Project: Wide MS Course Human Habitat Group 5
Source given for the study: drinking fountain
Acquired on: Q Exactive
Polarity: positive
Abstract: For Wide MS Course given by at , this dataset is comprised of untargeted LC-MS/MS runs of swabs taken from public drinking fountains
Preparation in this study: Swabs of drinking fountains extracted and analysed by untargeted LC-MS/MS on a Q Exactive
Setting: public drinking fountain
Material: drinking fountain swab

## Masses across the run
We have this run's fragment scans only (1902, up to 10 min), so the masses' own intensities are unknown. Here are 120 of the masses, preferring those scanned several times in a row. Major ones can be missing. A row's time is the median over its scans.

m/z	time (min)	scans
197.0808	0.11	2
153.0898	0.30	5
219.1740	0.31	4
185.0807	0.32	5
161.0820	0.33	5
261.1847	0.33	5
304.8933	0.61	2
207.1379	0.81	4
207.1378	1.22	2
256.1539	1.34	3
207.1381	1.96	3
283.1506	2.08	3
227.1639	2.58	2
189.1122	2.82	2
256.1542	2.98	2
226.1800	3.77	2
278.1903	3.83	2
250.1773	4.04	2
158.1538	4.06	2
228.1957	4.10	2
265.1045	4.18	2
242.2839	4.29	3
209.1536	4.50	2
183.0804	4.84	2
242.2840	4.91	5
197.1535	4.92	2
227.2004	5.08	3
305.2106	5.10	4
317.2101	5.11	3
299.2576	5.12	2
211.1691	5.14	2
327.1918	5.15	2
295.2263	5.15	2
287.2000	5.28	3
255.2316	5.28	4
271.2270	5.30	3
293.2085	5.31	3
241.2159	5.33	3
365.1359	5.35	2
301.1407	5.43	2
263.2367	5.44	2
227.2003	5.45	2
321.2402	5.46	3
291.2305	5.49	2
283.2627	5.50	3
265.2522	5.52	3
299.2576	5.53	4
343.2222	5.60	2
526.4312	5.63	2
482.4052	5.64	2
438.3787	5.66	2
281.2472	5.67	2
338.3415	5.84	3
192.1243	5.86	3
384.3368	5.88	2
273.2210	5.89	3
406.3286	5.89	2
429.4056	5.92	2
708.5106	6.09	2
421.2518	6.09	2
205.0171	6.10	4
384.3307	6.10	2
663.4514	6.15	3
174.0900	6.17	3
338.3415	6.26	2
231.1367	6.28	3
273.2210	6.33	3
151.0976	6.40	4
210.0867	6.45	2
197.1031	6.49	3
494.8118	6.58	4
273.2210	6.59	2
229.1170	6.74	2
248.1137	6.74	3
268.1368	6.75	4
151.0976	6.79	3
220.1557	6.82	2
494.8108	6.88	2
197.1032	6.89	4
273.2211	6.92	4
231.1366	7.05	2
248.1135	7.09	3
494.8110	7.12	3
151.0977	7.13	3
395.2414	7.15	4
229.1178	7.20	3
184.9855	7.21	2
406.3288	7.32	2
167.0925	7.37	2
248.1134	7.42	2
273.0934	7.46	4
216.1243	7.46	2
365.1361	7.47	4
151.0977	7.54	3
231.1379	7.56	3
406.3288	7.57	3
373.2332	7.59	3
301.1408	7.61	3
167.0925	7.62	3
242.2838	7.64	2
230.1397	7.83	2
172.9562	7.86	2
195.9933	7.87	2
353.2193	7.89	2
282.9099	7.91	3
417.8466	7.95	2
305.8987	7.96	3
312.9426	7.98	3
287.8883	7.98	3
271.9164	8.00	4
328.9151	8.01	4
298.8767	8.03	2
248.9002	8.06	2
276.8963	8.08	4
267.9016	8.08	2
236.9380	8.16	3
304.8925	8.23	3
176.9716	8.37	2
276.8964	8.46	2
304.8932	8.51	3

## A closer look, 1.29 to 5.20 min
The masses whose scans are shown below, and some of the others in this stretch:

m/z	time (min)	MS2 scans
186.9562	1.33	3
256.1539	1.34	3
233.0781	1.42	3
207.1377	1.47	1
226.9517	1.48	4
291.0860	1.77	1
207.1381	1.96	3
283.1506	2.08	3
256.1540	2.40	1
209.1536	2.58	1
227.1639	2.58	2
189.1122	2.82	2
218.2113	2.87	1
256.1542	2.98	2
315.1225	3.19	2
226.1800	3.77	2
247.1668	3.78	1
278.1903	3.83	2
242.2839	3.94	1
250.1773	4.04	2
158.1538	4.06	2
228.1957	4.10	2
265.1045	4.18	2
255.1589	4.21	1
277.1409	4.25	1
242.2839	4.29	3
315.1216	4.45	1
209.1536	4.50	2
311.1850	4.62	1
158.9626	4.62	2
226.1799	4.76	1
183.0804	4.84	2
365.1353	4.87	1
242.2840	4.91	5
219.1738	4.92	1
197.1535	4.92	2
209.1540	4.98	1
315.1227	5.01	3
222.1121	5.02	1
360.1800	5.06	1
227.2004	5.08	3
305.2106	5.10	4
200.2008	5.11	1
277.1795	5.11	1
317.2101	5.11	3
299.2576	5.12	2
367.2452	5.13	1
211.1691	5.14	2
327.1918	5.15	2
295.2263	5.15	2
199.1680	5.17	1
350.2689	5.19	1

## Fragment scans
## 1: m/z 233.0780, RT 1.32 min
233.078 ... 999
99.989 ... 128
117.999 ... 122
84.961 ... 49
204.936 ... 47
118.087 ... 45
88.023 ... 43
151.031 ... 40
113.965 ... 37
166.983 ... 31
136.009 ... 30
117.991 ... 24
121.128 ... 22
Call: Composition C11H14NaO4+; not identified further. This ion alone may not settle the call.

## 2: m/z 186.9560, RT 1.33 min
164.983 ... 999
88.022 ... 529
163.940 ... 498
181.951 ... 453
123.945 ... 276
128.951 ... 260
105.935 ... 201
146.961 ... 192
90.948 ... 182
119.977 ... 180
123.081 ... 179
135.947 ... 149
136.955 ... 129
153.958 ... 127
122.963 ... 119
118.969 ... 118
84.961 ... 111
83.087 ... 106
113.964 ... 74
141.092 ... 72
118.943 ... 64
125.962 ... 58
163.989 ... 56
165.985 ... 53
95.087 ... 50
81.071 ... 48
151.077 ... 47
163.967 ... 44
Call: Reads as inorganic or metal-containing ion. (p = 0.80)

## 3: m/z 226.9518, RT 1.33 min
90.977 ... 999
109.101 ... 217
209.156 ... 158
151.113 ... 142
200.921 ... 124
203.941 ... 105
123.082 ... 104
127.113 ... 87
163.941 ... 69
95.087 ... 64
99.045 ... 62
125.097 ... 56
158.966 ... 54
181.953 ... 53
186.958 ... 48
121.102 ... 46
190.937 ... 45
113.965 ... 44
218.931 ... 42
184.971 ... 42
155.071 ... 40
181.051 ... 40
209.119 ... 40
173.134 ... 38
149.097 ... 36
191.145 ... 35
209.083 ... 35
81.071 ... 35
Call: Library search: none. Formula: undetermined.

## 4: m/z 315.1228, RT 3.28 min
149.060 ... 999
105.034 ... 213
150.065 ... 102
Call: Fragment formulas: 149.060 C9H9O2+, 105.034 C7H5O+. Likely Diethylene glycol dibenzoate, O=C(OCCOCCOC(=O)c1ccccc1)c1ccccc1 or a close isomer (C18H18O5, [M+H]+). (p = 0.89).
Ranked candidates for C18H18O5 [M+H]+: Diethylene glycol dibenzoate, O=C(OCCOCCOC(=O)c1ccccc1)c1ccccc1: 0.42 | something else: 0.58

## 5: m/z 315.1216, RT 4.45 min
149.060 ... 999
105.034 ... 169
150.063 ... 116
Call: Peaks explained: 149.060 C9H9O2+, 105.034 C7H5O+. Likely Diethylene glycol dibenzoate, O=C(OCCOCCOC(=O)c1ccccc1)c1ccccc1 or a close isomer (C18H18O5, [M+H]+). (p = 0.89).
Ranked candidates for C18H18O5 [M+H]+: Diethylene glycol dibenzoate, O=C(OCCOCCOC(=O)c1ccccc1)c1ccccc1: 0.42 | something else: 0.58

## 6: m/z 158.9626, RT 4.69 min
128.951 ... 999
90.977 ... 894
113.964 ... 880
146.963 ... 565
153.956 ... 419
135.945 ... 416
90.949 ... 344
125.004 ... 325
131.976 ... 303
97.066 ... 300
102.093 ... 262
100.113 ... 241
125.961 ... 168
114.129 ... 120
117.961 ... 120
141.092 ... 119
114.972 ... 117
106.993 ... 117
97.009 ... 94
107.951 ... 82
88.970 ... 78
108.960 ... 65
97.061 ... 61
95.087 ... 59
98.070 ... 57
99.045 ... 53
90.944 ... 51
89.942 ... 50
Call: Reads as salt cluster ion. (p = 0.80)

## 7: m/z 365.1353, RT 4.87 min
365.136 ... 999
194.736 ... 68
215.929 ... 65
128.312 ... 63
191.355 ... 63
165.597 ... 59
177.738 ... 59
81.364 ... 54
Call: Ion formula probably C20H22NaO5+. This ion alone may not settle the call.

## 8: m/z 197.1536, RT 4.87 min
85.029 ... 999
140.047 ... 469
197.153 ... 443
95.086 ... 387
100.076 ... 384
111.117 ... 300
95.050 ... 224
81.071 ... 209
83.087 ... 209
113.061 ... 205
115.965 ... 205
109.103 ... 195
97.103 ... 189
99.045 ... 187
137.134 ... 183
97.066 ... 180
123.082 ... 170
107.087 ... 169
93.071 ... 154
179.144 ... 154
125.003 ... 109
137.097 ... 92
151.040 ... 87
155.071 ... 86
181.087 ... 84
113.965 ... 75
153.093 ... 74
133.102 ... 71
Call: Assigned ions: 111.117 C8H15+, 95.086 C7H11+, 85.029 C4H5O2+. Composition C12H21O2+; not identified further. (p = 0.99).
Ranked candidates for C12H20O2 [M+H]+: octyl but-2-ynoate, CC#CC(=O)OCCCCCCCC: 0.19 | something else: 0.81

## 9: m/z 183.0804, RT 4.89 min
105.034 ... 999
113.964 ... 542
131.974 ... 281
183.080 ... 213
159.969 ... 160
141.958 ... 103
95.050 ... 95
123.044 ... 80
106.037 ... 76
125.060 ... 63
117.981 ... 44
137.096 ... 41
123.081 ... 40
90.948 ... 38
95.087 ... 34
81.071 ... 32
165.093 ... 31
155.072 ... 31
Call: Assigned ions: 105.034 C7H5O+, 95.050 C6H7O+. [M+H]+ of C13H10O: Benzophenone, O=C(c1ccccc1)c1ccccc1.

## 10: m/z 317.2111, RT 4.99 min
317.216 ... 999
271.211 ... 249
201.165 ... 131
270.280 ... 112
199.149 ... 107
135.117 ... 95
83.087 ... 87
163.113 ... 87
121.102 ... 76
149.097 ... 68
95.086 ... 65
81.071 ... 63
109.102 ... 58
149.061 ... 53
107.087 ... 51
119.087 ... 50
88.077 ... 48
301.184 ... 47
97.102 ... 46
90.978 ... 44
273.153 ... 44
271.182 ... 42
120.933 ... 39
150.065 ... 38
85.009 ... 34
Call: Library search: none. Formula: undetermined. Low-mass fragments fit 149.097 C10H13O+, 135.117 C10H15+, 121.102 C9H13+, 95.086 C7H11+.

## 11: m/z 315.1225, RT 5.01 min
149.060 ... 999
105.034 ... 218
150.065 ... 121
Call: Fragment formulas: 149.060 C9H9O2+, 105.034 C7H5O+. Likely Diethylene glycol dibenzoate, O=C(OCCOCCOC(=O)c1ccccc1)c1ccccc1 or a close isomer (C18H18O5, [M+H]+). (p = 0.89).
Ranked candidates for C18H18O5 [M+H]+: Diethylene glycol dibenzoate, O=C(OCCOCCOC(=O)c1ccccc1)c1ccccc1: 0.42 | something else: 0.58

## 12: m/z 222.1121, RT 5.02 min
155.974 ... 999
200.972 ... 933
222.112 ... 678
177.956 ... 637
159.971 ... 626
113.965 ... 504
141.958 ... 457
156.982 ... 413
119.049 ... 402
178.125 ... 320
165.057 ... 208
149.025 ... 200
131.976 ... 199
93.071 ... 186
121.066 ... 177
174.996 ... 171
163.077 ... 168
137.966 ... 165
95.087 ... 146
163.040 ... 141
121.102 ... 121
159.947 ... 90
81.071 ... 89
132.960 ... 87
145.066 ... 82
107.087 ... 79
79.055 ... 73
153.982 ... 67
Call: Ion formula probably C12H16NO3+. This spectrum alone may not be enough to confirm it. Much of the strong signal is not assigned to this ion.

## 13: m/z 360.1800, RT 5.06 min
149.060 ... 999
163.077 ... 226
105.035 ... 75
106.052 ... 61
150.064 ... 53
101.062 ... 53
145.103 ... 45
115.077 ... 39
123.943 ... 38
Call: Ion formula probably C20H26NO5+. A better scan would help confirm this. (p = 0.81)

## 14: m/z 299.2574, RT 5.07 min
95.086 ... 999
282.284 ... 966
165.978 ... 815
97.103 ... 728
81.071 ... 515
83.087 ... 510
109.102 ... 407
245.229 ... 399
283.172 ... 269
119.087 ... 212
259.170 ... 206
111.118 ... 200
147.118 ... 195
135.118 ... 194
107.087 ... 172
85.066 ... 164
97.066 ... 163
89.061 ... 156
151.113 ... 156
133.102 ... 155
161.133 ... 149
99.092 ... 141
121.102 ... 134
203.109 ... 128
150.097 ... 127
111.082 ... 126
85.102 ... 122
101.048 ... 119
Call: Fragment formulas: 97.103 C7H13+, 95.086 C7H11+, 83.087 C6H11+, 81.071 C6H9+. C18H35O3+; most likely C18H34O3 as [M+H]+. No structure assigned. (p = 0.74)

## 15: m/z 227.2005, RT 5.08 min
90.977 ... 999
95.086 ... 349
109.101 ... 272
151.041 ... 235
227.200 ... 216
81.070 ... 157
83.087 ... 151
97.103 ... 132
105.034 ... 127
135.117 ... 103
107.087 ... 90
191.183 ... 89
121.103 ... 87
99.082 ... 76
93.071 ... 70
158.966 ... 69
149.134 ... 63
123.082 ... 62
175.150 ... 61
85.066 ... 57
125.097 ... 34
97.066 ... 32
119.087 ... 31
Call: Composition C14H27O2+; not identified further. A better scan would help confirm this.

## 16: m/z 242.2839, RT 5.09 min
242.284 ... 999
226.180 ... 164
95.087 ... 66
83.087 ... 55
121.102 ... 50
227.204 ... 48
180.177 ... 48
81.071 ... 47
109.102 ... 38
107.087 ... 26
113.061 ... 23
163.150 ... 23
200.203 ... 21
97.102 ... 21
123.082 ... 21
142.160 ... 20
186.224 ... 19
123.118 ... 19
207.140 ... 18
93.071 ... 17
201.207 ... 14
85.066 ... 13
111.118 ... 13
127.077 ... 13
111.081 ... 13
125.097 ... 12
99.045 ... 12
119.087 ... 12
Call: Ion formula probably C16H36N+. A better scan would help confirm this.

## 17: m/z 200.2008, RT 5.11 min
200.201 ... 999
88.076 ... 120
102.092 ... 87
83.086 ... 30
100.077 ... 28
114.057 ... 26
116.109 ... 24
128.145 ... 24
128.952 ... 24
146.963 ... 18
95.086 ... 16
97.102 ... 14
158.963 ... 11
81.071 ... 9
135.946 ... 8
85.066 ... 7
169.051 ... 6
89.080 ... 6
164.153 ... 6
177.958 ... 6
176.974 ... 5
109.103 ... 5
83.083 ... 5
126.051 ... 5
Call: C12H26NO+; most likely C12H25NO as [M+H]+. No structure assigned. (p = 0.97)

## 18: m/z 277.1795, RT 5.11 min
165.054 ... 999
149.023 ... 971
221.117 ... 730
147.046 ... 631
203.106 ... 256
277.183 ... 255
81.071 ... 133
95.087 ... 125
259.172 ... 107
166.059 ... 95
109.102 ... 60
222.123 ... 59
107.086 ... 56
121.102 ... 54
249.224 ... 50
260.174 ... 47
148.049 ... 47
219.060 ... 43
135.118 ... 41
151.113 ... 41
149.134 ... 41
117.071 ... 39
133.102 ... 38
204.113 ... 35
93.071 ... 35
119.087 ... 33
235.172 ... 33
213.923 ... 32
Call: Assigned product ions: 165.054 C9H9O3+, 149.023 C8H5O3+. C17H25O3+; most likely C17H24O3 as [M+H]+. No structure assigned. (p = 0.97). Class: Cinnamic acids and derivatives.
Ranked candidates for C17H24O3 [M+H]+: 3,5-Di-tert-butyl-4-hydroxycinnamic acid, (E)-, CC(C)(C)c1cc(C=CC(=O)O)cc(C(C)(C)C)c1O: 0.48 | butyl 3-(4-butoxyphenyl)prop-2-enoate, CCCCOC(=O)C=Cc1ccc(OCCCC)cc1: 0.03 | something else: 0.49

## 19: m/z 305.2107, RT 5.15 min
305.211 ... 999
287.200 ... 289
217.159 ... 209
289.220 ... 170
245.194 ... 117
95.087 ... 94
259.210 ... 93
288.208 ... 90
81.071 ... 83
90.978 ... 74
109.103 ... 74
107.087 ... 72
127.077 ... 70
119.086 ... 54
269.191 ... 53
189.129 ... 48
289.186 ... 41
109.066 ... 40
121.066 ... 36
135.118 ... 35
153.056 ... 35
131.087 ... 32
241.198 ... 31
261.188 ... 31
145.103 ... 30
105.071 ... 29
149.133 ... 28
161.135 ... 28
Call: Fragments: 217.159 C15H21O+, 127.077 C7H11O2+, 109.103 C8H13+, 95.087 C7H11+. Composition C19H29O3+; not identified further.

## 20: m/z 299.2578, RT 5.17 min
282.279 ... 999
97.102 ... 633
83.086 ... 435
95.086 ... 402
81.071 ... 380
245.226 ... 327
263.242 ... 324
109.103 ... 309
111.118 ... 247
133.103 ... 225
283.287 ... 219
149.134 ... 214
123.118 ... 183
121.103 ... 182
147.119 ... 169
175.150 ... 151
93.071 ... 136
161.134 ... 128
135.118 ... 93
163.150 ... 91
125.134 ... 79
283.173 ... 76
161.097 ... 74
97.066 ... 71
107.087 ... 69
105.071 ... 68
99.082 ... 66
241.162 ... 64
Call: Composition C18H35O3+; not identified further. A better scan would help confirm this.

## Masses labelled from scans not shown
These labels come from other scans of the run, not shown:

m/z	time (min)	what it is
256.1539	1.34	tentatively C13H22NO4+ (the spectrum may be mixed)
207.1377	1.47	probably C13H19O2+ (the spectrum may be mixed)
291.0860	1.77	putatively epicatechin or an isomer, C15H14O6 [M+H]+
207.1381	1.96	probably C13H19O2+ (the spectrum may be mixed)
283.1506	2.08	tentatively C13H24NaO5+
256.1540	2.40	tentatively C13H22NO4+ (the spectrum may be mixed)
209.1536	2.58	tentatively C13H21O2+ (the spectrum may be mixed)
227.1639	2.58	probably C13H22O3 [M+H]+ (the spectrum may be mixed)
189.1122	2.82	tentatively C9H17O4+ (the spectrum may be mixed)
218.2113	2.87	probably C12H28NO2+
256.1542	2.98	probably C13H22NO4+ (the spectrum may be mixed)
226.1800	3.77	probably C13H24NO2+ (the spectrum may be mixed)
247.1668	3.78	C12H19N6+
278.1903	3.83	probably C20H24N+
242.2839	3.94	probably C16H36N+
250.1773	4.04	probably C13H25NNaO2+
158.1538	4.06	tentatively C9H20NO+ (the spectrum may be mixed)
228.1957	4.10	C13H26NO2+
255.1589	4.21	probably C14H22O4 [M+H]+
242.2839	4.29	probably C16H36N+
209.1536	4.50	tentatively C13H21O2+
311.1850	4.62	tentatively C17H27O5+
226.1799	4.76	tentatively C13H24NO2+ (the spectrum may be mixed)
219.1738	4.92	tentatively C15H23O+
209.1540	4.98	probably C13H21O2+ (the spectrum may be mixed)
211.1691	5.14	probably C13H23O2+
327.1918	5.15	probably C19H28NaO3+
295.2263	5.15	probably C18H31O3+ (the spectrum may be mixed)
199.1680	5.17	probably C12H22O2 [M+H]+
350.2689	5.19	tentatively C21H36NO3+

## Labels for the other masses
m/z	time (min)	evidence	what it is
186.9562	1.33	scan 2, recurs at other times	probably an inorganic or metal-containing ion (perhaps background, or a peak's tail)
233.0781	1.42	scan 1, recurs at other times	probably C11H14NaO4+ (perhaps background, or a peak's tail)
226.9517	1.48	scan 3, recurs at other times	unknown (perhaps background, or a peak's tail)
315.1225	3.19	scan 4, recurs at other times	likely Diethylene glycol dibenzoate or an isomer, C18H18O5 [M+H]+, usually a lab contaminant (perhaps background, or a peak's tail)
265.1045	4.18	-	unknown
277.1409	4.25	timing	probably [M+Na]+ of the molecule that gives 255.1589 (C14H22O4)
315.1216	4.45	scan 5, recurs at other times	likely Diethylene glycol dibenzoate or an isomer, C18H18O5 [M+H]+, usually a lab contaminant (perhaps background, or a peak's tail)
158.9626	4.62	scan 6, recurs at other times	probably a salt cluster ion (perhaps background, or a peak's tail)
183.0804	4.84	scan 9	likely Benzophenone, C13H10O [M+H]+, usually a lab contaminant
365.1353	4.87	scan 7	tentatively C20H22NaO5+
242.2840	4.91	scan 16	tentatively C16H36N+
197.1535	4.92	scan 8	C12H21O2+
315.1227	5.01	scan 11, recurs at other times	likely Diethylene glycol dibenzoate or an isomer, C18H18O5 [M+H]+, usually a lab contaminant (perhaps background, or a peak's tail)
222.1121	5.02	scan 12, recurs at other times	tentatively C12H16NO3+ (the spectrum may be mixed) (perhaps background, or a peak's tail)
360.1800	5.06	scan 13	tentatively C20H26NO5+
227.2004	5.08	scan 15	probably C14H27O2+
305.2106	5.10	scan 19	probably C19H29O3+
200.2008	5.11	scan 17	probably C12H25NO [M+H]+
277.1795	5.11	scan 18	probably C17H24O3 [M+H]+
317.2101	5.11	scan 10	unknown
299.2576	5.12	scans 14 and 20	probably C18H34O3 [M+H]+
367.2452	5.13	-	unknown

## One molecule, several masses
- At 4.21 min, 2 masses probably come from one molecule, C14H22O4: 255.1589 [M+H]+ and 277.1409 [M+Na]+.